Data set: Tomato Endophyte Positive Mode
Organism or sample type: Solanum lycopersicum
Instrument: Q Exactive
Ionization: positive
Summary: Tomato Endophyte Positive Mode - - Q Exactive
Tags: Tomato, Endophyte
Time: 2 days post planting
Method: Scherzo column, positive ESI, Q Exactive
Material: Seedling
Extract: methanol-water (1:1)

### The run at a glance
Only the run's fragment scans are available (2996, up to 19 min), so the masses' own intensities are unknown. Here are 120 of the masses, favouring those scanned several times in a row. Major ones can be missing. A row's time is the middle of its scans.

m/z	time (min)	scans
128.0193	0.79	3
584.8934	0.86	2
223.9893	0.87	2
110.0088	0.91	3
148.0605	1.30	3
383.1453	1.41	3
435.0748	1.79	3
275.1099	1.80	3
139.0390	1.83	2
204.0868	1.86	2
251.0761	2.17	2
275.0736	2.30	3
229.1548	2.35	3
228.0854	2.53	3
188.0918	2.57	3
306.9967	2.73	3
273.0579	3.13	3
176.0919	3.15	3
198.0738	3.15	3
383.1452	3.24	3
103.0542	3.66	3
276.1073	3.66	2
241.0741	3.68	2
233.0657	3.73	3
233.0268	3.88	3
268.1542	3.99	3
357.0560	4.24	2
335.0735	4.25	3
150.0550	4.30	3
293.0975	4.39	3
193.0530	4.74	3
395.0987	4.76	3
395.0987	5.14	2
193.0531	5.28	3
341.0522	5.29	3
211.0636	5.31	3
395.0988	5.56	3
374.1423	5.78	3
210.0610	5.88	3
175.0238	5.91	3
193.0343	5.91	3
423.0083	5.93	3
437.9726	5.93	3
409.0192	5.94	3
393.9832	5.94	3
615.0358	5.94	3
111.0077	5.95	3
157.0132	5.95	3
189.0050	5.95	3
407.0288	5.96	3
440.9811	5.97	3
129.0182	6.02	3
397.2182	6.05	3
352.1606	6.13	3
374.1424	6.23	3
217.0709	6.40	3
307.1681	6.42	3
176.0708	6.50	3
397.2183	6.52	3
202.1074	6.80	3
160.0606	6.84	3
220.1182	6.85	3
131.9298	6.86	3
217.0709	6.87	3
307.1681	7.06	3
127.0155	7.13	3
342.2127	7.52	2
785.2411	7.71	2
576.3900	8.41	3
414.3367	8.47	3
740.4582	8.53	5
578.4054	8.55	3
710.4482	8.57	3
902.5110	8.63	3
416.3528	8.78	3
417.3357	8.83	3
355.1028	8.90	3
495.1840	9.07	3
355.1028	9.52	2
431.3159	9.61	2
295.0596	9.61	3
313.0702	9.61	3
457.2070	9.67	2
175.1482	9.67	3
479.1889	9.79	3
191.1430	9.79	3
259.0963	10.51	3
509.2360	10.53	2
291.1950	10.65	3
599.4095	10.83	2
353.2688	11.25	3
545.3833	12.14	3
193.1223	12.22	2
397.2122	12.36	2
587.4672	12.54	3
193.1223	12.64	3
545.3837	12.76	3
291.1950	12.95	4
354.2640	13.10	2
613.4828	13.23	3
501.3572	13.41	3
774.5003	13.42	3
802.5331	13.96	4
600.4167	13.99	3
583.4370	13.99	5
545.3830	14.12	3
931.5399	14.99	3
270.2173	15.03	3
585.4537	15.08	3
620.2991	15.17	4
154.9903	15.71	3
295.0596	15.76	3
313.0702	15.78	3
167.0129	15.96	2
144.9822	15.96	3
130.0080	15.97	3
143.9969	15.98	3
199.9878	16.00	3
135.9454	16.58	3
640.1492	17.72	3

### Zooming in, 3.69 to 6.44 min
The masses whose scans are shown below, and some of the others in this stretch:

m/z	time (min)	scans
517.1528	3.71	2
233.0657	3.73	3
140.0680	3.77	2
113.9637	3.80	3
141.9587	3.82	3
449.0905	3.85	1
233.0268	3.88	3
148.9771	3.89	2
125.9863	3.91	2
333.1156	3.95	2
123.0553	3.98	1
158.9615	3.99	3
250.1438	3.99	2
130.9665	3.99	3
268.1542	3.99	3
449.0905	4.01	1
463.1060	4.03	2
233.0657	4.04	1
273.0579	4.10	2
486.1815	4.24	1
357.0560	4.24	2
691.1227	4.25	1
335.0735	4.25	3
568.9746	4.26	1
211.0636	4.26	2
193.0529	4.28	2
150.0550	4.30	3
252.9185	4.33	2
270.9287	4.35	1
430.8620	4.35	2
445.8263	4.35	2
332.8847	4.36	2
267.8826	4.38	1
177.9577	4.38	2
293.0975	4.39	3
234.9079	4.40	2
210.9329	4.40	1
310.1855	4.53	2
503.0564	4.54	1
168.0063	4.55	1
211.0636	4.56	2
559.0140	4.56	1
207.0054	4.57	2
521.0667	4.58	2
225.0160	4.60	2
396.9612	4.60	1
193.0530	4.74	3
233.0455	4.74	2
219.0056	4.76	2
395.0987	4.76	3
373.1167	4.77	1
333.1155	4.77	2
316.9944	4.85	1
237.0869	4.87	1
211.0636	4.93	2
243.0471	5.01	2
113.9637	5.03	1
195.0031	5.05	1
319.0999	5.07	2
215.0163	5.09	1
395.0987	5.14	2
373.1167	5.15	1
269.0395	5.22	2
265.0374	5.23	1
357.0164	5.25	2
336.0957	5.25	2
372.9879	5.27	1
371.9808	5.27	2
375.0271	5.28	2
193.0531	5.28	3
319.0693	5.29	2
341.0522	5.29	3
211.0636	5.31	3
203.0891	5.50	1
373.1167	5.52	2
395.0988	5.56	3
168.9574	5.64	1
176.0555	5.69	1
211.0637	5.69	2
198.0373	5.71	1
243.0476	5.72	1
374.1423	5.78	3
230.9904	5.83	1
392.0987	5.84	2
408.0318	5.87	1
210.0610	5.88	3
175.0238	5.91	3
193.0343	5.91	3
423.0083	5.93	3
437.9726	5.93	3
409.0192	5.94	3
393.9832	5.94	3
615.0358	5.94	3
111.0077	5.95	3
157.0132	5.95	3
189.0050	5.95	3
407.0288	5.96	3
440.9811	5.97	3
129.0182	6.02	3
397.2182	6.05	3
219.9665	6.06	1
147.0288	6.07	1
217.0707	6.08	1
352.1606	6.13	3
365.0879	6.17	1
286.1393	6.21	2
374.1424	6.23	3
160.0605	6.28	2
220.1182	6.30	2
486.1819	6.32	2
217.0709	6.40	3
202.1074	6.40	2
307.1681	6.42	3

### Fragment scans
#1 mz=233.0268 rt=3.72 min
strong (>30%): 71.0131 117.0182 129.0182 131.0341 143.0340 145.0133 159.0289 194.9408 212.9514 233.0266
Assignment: Composition C6H10NaO8+; not identified further.
Fragment ions:
233.0266: C6H10NaO8+ (precursor)
159.0289: C6H7O5+
145.0133: C5H5O5+
131.0341: C5H7O4+ (CH3NaO4 lost)
129.0182: C5H5O4+
117.0182: C4H5O4+ (C2H5NaO4 lost)
71.0131: C3H3O2+ (C3H7NaO6 lost)

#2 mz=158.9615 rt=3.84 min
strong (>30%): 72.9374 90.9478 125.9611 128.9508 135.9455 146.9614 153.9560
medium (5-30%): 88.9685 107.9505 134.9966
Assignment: Likely salt cluster ion.

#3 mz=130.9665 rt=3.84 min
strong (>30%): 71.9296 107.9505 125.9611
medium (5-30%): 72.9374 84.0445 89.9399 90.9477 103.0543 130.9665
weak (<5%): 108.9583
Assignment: Likely inorganic or metal-containing ion.

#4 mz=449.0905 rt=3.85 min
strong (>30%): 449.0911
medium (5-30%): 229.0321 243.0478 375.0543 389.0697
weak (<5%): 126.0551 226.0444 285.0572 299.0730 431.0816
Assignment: Ion formula probably C15H22NaO14+.
Fragment ions:
449.0911: C15H22NaO14+ (precursor)
431.0816: C15H20NaO13+ (H2O lost)
389.0697: C13H18NaO12+ (C2H4O2 lost)
375.0543: C12H16NaO12+ (C3H6O2 lost)
299.0730: C11H16NaO8+ (C4H6O6 lost)
285.0572: C10H14NaO8+ (C5H8O6 lost)
243.0478: C8H12NaO7+
229.0321: C7H10NaO7+

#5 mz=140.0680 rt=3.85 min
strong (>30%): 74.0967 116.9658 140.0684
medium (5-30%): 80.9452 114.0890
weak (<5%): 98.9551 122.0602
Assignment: Likely inorganic or metal-containing ion. A better scan would help confirm this.

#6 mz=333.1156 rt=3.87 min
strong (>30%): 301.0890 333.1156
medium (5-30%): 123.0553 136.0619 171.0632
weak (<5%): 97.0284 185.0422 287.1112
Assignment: C12H22NaO9+; most likely C12H22O9 as [M+Na]+. No structure assigned. A better scan would help confirm this.
Fragment ions:
333.1156: C12H22NaO9+ (precursor)
301.0890: C11H18NaO8+ (CH4O lost)
287.1112: C11H20NaO7+ (CH2O2 lost)
185.0422: C6H10NaO5+ (C6H12O4 lost)
171.0632: C6H12NaO4+ (C6H10O5 lost)
97.0284: C5H5O2+

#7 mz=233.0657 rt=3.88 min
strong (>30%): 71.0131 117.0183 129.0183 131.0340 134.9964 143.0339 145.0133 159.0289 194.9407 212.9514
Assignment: Ion formula probably C9H13O7+. This spectrum alone may not be enough to confirm it.
Fragment ions:
159.0289: C6H7O5+ (C3H6O2 lost)
145.0133: C5H5O5+ (C4H8O2 lost)
143.0339: C6H7O4+ (C3H6O3 lost)
131.0340: C5H7O4+ (C4H6O3 lost)
129.0183: C5H5O4+ (C4H8O3 lost)
117.0183: C4H5O4+ (C5H8O3 lost)
71.0131: C3H3O2+ (C6H10O5 lost)

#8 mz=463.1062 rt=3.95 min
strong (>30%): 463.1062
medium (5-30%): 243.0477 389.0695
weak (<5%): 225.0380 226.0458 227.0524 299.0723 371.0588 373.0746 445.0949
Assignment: Ion formula probably C16H24NaO14+.
Fragment ions:
463.1062: C16H24NaO14+ (precursor)
445.0949: C16H22NaO13+ (H2O lost)
389.0695: C13H18NaO12+ (C3H6O2 lost)
373.0746: C13H18NaO11+ (C3H6O3 lost)
371.0588: C13H16NaO11+ (C3H8O3 lost)
243.0477: C8H12NaO7+
227.0524: C8H12NaO6+
225.0380: C8H10NaO6+

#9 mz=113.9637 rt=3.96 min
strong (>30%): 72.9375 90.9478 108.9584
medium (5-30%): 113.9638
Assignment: Likely iron adduct ion: FeC2H4NO+.

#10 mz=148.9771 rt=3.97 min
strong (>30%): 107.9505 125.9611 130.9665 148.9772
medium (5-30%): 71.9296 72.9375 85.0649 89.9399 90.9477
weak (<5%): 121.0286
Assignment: Likely iron adduct ion: FeC2H7NO3+.

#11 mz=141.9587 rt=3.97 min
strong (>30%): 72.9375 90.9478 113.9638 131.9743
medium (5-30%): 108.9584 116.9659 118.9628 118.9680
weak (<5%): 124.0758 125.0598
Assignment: Likely inorganic or metal-containing ion.

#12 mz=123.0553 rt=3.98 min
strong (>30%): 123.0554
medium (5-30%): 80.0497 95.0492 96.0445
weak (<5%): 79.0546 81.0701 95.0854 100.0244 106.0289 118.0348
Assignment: Composition C6H7N2O+; not identified further. Class: Pyridines and derivatives.
Fragment ions:
123.0554: C6H7N2O+ (precursor)
106.0289: C6H4NO+ (NH3 lost)
96.0445: C5H6NO+ (HCN lost)
80.0497: C5H6N+ (HNCO lost)

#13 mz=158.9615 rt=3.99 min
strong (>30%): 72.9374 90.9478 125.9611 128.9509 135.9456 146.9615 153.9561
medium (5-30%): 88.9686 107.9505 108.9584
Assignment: Likely salt cluster ion.

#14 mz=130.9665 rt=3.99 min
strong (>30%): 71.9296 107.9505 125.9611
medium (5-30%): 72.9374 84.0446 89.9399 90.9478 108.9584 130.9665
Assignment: Likely inorganic or metal-containing ion.

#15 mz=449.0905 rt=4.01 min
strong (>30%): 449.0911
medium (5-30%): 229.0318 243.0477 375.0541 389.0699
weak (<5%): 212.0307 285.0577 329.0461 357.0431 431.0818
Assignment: Ion formula probably C15H22NaO14+.
Fragment ions:
449.0911: C15H22NaO14+ (precursor)
389.0699: C13H18NaO12+ (C2H4O2 lost)
375.0541: C12H16NaO12+ (C3H6O2 lost)
357.0431: C12H14NaO11+ (C3H8O3 lost)
285.0577: C10H14NaO8+ (C5H8O6 lost)
243.0477: C8H12NaO7+
229.0318: C7H10NaO7+

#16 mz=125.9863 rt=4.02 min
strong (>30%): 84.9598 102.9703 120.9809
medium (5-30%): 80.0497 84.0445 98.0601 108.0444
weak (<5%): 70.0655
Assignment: Likely calcium adduct ion: CaC3H4NO2+.

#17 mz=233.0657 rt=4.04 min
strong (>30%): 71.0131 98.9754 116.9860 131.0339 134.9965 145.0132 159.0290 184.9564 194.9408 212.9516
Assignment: Composition C9H13O7+; not identified further. A better scan would help confirm this. Much of the strong signal is not assigned to this ion.

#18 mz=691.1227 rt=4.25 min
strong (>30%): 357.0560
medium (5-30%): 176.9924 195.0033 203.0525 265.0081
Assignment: C18H38NaO22P2+; most likely C9H19O11P as [2M+Na]+. No structure assigned. Class: Glycerophospholipids. This ion alone may not settle the call.
Fragment ions:
357.0560: C9H19NaO11P+
265.0081: C6H11NaO8P+
203.0525: C6H12NaO6+
195.0033: C3H9NaO6P+
176.9924: C3H7NaO5P+

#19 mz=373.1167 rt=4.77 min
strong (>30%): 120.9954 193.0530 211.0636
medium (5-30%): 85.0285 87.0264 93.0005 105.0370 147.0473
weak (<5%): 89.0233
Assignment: C13H25O10S+; most likely C13H24O10S as [M+H]+. No structure assigned.
Fragment ions:
211.0636: C7H15O5S+ (C6H10O5 lost)
193.0530: C7H13O4S+ (C6H12O6 lost)
147.0473: C6H11O2S+
120.9954: C3H5O3S+
105.0370: C4H9OS+
93.0005: C2H5O2S+
89.0233: C3H5O3+
87.0264: C4H7S+
85.0285: C4H5O2+

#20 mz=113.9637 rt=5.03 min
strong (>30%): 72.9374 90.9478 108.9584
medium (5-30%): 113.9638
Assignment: Likely iron adduct ion: FeC2H4NO+.

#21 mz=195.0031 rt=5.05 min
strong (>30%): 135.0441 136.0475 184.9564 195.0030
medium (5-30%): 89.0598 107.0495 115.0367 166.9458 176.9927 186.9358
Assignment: Likely calcium adduct ion: CaC7H9NOS+.

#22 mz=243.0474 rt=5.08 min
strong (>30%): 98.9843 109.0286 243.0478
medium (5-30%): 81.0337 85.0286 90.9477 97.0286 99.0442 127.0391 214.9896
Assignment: Small ions: 127.0391 C6H7O3+, 99.0442 C5H7O2+, 97.0286 C5H5O2+, 85.0286 C4H5O2+, 81.0337 C5H5O+. Ranked ion formulas (unconfirmed): C8H12NaO7+ 0.37.

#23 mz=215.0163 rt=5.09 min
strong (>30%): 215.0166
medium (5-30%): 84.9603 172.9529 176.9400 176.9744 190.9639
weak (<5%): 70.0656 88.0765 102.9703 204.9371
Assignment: Likely inorganic or metal-containing ion.

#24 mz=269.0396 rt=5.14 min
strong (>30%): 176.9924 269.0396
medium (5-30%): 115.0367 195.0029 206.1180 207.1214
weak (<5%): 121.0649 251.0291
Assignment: C6H15NaO8P+; most likely C6H15O8P as [M+Na]+. No structure assigned.
Fragment ions:
269.0396: C6H15NaO8P+ (precursor)
251.0291: C6H13NaO7P+ (H2O lost)
195.0029: C3H9NaO6P+ (C3H6O2 lost)
176.9924: C3H7NaO5P+ (C3H8O3 lost)
115.0367: C3H8NaO3+ (C3H7O5P lost)
Possible structures for C6H15O8P [M+Na]+ (probability):
glycero-3-phospho-(1'-glycerol), O=P(O)(OCC(O)CO)OCC(O)CO: 0.51
bis(1,3-dihydroxypropan-2-yl) hydrogen phosphate, O=P(O)(OC(CO)CO)OC(CO)CO: 0.07
O=P(O)(OCC(O)CO)OC(CO)CO: 0.04
not listed: 0.38

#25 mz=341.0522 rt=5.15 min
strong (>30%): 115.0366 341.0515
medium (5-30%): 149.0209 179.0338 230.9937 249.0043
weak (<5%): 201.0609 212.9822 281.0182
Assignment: [M+Na]+ of C9H18O10S; probably O=S(=O)(O)CC1OC(OCC(O)CO)C(O)C(O)C1O or a near isomer. Class: Glycerolipids.
Fragment ions:
341.0515: C9H18NaO10S+ (precursor)
249.0043: C6H10NaO7S+ (C3H8O3 lost)
201.0609: C5H13O8+ (C4H5NaO2S lost)
179.0338: C9H7O4+
115.0366: C3H8NaO3+

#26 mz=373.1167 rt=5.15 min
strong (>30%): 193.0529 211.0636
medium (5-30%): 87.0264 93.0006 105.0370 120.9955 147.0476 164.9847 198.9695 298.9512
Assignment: Ion formula probably C13H25O10S+. A better scan would help confirm this.
Fragment ions:
211.0636: C7H15O5S+ (C6H10O5 lost)
193.0529: C7H13O4S+ (C6H12O6 lost)
164.9847: C4H5O5S+
147.0476: C6H11O2S+
120.9955: C3H5O3S+
105.0370: C4H9OS+
93.0006: C2H5O2S+
87.0264: C4H7S+

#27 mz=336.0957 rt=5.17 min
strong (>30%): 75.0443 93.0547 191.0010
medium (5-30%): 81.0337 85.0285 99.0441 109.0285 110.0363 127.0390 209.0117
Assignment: Appears at about the same time as scan 25, and the two masses fit one molecule, C9H18O10S, as [M+Na]+ there and [M+NH4]+ here. [M+NH4]+ of C9H18O10S; a weak lead is O=S(=O)(O)CC1OC(OCC(O)CO)C(O)C(O)C1O or something close to it. Class: Glycerolipids.
Fragment ions:
209.0117: C6H9O6S+
191.0010: C6H7O5S+
127.0390: C6H7O3+
110.0363: C6H6O2+•
109.0285: C6H5O2+
99.0441: C5H7O2+
93.0547: C3H9O3+
85.0285: C4H5O2+
81.0337: C5H5O+
75.0443: C3H7O2+

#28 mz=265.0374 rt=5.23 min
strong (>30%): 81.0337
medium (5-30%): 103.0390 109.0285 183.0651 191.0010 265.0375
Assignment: Ion formula probably C9H13O7S+.
Fragment ions:
265.0375: C9H13O7S+ (precursor)
191.0010: C6H7O5S+ (C3H6O2 lost)
183.0651: C9H11O4+ (H2O3S lost)
109.0285: C6H5O2+ (C3H8O5S lost)
103.0390: C4H7O3+ (C5H6O4S lost)
81.0337: C5H5O+ (C4H8O6S lost)

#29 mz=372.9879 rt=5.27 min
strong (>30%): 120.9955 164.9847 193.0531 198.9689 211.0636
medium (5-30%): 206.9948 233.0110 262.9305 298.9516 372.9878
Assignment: Unknown.

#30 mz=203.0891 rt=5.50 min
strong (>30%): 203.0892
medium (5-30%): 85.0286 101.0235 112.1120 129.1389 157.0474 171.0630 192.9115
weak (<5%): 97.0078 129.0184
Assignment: Losses from the precursor: CH4O to 171.0630, C2H6O to 157.0474. Small ions: 129.0184 C5H5O4+.

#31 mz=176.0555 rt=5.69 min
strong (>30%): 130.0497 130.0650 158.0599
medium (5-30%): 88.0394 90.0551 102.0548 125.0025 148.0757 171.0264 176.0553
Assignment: C6H10NO5+; most likely C6H9NO5 as [M+H]+. No structure assigned.

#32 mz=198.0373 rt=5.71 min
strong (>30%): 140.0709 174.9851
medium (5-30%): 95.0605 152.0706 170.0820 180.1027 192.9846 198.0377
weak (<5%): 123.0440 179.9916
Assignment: Appears at about the same time as scan 31, and together they fit one molecule, C6H9NO5, as [M+H]+ there and [M+Na]+ here. The ion is then C6H9NNaO5+.

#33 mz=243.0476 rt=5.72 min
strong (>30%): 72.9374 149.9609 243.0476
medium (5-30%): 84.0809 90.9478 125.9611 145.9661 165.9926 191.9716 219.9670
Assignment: Not annotated.

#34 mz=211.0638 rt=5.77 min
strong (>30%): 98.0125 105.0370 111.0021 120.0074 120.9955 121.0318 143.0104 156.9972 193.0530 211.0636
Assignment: Composition C7H15O5S+; not identified further. A better scan would help confirm this.

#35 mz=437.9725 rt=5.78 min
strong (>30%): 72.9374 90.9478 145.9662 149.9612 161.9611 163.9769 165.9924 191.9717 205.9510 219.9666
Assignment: Likely inorganic or metal-containing ion.

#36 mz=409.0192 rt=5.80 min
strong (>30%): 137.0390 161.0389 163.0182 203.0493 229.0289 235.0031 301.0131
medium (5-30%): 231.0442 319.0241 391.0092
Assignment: Likely metal adduct ion.

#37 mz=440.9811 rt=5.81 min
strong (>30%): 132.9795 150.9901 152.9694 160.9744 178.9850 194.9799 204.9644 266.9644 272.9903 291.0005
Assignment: Likely inorganic or metal-containing ion.

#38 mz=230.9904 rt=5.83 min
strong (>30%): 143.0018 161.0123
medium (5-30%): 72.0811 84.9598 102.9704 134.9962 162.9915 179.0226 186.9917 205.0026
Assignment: Ion formula probably C6H8KO7+. This ion alone may not settle the call. Much of the strong signal is not assigned to this ion.

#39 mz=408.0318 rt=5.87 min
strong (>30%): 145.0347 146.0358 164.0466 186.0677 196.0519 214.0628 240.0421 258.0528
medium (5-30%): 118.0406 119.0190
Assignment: Ion C14H8F2N7O4S+; neutral C14H7F2N7O4S, RDBE 14; structure open.

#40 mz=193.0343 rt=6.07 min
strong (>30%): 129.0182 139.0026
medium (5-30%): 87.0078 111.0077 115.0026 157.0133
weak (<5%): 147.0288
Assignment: [M+H]+ of Citric acid (C6H8O7); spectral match. O=C(O)CC(O)(CC(=O)O)C(=O)O Isomers are not excluded. Class: Organic acids and derivatives / Carboxylic acids and derivatives.
Fragment ions:
157.0133: C6H5O5+ (2 H2O lost)
147.0288: C5H7O5+ (CH2O2 lost)
129.0182: C5H5O4+ (CH2O2 + H2O lost)
115.0026: C4H3O4+ (C2H6O3 lost)
111.0077: C5H3O3+
87.0078: C3H3O3+ (C3H6O4 lost)

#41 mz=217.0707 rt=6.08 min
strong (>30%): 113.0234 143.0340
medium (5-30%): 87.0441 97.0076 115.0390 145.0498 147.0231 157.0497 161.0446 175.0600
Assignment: Composition C9H13O6+; not identified further.
Fragment ions:
175.0600: C7H11O5+ (C2H2O lost)
161.0446: C6H9O5+ (C3H4O lost)
157.0497: C7H9O4+ (C2H4O2 lost)
145.0498: C6H9O4+ (C3H4O2 lost)
143.0340: C6H7O4+ (C3H6O2 lost)
115.0390: C5H7O3+ (C4H6O3 lost)
113.0234: C5H5O3+ (C4H8O3 lost)
87.0441: C4H7O2+ (C5H6O4 lost)

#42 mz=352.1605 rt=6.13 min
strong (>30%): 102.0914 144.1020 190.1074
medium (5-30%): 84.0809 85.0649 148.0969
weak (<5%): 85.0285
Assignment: Level 4: C14H26NO9+.
Fragment ions:
190.1074: C8H16NO4+ (C6H10O5 lost)
85.0649: C5H9O+
85.0285: C4H5O2+

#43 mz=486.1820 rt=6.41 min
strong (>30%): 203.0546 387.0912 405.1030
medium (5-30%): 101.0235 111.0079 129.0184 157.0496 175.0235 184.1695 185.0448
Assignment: Composition C18H32NO14+; not identified further.
Fragment ions:
405.1030: C16H21O12+
387.0912: C16H19O11+
203.0546: C8H11O6+
185.0448: C8H9O5+
184.1695: C11H22NO+
175.0235: C6H7O6+
157.0496: C7H9O4+
129.0184: C5H5O4+
111.0079: C5H3O3+
101.0235: C4H5O3+

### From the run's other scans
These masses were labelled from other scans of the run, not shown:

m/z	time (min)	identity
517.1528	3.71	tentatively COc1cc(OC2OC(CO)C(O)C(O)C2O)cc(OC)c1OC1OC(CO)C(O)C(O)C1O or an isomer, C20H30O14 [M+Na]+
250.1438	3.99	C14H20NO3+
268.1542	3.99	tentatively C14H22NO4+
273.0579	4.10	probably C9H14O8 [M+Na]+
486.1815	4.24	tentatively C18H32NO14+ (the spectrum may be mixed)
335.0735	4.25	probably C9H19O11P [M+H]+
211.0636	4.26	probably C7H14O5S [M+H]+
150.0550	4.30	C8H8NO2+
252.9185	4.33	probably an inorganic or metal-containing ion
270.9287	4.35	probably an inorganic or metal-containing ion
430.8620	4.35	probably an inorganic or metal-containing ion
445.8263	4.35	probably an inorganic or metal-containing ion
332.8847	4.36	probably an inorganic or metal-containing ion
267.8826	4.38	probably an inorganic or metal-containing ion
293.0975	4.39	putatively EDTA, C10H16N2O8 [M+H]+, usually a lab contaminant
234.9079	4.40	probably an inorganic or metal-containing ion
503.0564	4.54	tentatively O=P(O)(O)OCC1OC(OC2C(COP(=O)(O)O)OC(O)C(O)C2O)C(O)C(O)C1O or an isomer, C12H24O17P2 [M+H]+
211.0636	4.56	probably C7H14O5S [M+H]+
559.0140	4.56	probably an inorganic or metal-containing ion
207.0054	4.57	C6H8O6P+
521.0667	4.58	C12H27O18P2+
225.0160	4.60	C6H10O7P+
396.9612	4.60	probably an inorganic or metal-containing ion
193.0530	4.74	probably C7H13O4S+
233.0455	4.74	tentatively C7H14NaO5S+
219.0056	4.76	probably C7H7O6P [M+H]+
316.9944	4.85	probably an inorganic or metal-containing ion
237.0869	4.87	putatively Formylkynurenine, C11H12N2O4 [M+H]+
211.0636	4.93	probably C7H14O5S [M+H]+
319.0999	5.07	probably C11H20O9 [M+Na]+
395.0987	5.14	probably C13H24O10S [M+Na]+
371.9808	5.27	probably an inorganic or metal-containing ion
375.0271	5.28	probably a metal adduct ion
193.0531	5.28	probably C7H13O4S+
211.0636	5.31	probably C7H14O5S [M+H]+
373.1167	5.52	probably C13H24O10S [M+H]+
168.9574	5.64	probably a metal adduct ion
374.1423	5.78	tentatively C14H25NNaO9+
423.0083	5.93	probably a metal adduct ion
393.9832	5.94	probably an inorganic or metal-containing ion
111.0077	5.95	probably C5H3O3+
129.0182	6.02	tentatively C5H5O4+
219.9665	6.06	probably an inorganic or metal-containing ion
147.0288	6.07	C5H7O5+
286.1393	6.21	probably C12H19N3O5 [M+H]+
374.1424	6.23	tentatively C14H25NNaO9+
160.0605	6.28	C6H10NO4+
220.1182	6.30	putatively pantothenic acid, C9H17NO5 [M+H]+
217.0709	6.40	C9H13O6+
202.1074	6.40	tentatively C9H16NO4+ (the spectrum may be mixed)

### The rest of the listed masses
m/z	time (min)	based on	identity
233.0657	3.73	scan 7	tentatively C9H13O7+
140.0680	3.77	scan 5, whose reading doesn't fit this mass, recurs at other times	unknown (perhaps background, or a peak's tail)
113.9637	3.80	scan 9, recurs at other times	probably an iron adduct ion (perhaps background, or a peak's tail)
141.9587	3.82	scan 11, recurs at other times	probably an inorganic or metal-containing ion (perhaps background, or a peak's tail)
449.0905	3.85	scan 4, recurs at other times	tentatively C15H22NaO14+ (perhaps background, or a peak's tail)
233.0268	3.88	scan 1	C6H10NaO8+
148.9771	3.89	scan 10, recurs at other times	probably an iron adduct ion (perhaps background, or a peak's tail)
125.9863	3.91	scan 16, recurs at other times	probably a calcium adduct ion (perhaps background, or a peak's tail)
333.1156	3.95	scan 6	probably C12H22O9 [M+Na]+
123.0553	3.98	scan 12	C6H7N2O+
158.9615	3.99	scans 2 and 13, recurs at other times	probably a salt cluster ion (perhaps background, or a peak's tail)
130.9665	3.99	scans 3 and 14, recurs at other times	probably an inorganic or metal-containing ion (perhaps background, or a peak's tail)
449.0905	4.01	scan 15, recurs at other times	tentatively C15H22NaO14+ (perhaps background, or a peak's tail)
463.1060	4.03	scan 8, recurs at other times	tentatively C16H24NaO14+ (perhaps background, or a peak's tail)
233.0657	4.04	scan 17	probably C9H13O7+ (the spectrum may be mixed)
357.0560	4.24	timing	probably [M+Na]+ of the molecule that gives 335.0735 (C9H19O11P)
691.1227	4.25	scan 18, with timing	probably [2M+Na]+ of the molecule that gives 335.0735 (C9H19O11P)
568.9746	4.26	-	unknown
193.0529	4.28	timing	probably [M+H-H2O]+ of the molecule that gives 211.0636 (C7H14O5S)
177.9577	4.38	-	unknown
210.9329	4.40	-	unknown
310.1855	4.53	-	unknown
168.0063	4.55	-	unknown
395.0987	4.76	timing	probably [M+Na]+ of the molecule that gives 373.1167 (C13H24O10S)
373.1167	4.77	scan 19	probably C13H24O10S [M+H]+
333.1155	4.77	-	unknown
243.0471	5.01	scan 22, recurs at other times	unknown (perhaps background, or a peak's tail)
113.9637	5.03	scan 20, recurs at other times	probably an iron adduct ion (perhaps background, or a peak's tail)
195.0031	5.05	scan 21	probably a calcium adduct ion
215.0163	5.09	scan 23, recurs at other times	probably an inorganic or metal-containing ion (perhaps background, or a peak's tail)
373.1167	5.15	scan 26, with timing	probably [M+H]+ of the molecule that gives 395.0987 (C13H24O10S)
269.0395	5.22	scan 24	probably C6H15O8P [M+Na]+
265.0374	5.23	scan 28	tentatively C9H13O7S+
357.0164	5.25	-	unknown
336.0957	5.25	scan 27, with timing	probably [M+NH4]+ of the molecule that gives 341.0522 (likely O=S(=O)(O)CC1OC(OCC(O)CO)C(O)C(O)C1O or an isomer)
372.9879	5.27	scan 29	unknown
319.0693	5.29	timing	probably [M+H]+ of the molecule that gives 341.0522 (likely O=S(=O)(O)CC1OC(OCC(O)CO)C(O)C(O)C1O or an isomer)
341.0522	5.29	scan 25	likely O=S(=O)(O)CC1OC(OCC(O)CO)C(O)C(O)C1O or an isomer, C9H18O10S [M+Na]+
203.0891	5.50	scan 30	unknown
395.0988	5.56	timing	probably [M+Na]+ of the molecule that gives 373.1167 (C13H24O10S)
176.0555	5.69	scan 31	probably C6H9NO5 [M+H]+
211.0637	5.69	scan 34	probably C7H15O5S+
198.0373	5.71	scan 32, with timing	probably [M+Na]+ of the molecule that gives 176.0555 (C6H9NO5)
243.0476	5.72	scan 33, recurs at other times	unknown (perhaps background, or a peak's tail)
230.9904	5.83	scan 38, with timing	probably [M+K]+ of the molecule that gives 193.0343 (putatively Citric acid)
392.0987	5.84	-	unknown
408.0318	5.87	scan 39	C14H8F2N7O4S+
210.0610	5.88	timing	probably [M+NH4]+ of the molecule that gives 193.0343 (putatively Citric acid)
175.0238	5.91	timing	probably [M+H-H2O]+ of the molecule that gives 193.0343 (putatively Citric acid)
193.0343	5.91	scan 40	putatively Citric acid, C6H8O7 [M+H]+
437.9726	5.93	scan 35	probably an inorganic or metal-containing ion
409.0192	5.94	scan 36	probably a metal adduct ion
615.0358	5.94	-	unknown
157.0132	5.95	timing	probably [M+H-2H2O]+ of the molecule that gives 193.0343 (putatively Citric acid)
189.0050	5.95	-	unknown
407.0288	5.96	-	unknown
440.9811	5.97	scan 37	probably an inorganic or metal-containing ion
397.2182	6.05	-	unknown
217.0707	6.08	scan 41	C9H13O6+
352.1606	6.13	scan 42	C14H26NO9+
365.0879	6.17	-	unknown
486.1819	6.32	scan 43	C18H32NO14+
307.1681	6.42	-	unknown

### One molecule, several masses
- At 4.25 min, 3 masses probably come from one molecule, C9H19O11P: 335.0735 [M+H]+, 357.0560 [M+Na]+ and 691.1227 [2M+Na]+.
- At 4.26 min, 2 masses probably come from one molecule, C7H14O5S: 211.0636 [M+H]+ and 193.0529 [M+H-H2O]+.
- At 4.77 min, 2 masses probably come from one molecule, C13H24O10S: 373.1167 [M+H]+ and 395.0987 [M+Na]+.
- At 5.14 min, 2 masses probably come from one molecule, C13H24O10S: 395.0987 [M+Na]+ and 373.1167 [M+H]+.
- At 5.29 min, 3 masses probably come from one molecule, likely O=S(=O)(O)CC1OC(OCC(O)CO)C(O)C(O)C1O or an isomer (C9H18O10S): 341.0522 [M+Na]+, 319.0693 [M+H]+ and 336.0957 [M+NH4]+.
- At 5.52 min, 2 masses probably come from one molecule, C13H24O10S: 373.1167 [M+H]+ and 395.0988 [M+Na]+.
- At 5.69 min, 2 masses probably come from one molecule, C6H9NO5: 176.0555 [M+H]+ and 198.0373 [M+Na]+.
- At 5.91 min, 5 masses probably come from one molecule, putatively Citric acid (C6H8O7): 193.0343 [M+H]+, 210.0610 [M+NH4]+, 230.9904 [M+K]+, 175.0238 [M+H-H2O]+ and 157.0132 [M+H-2H2O]+.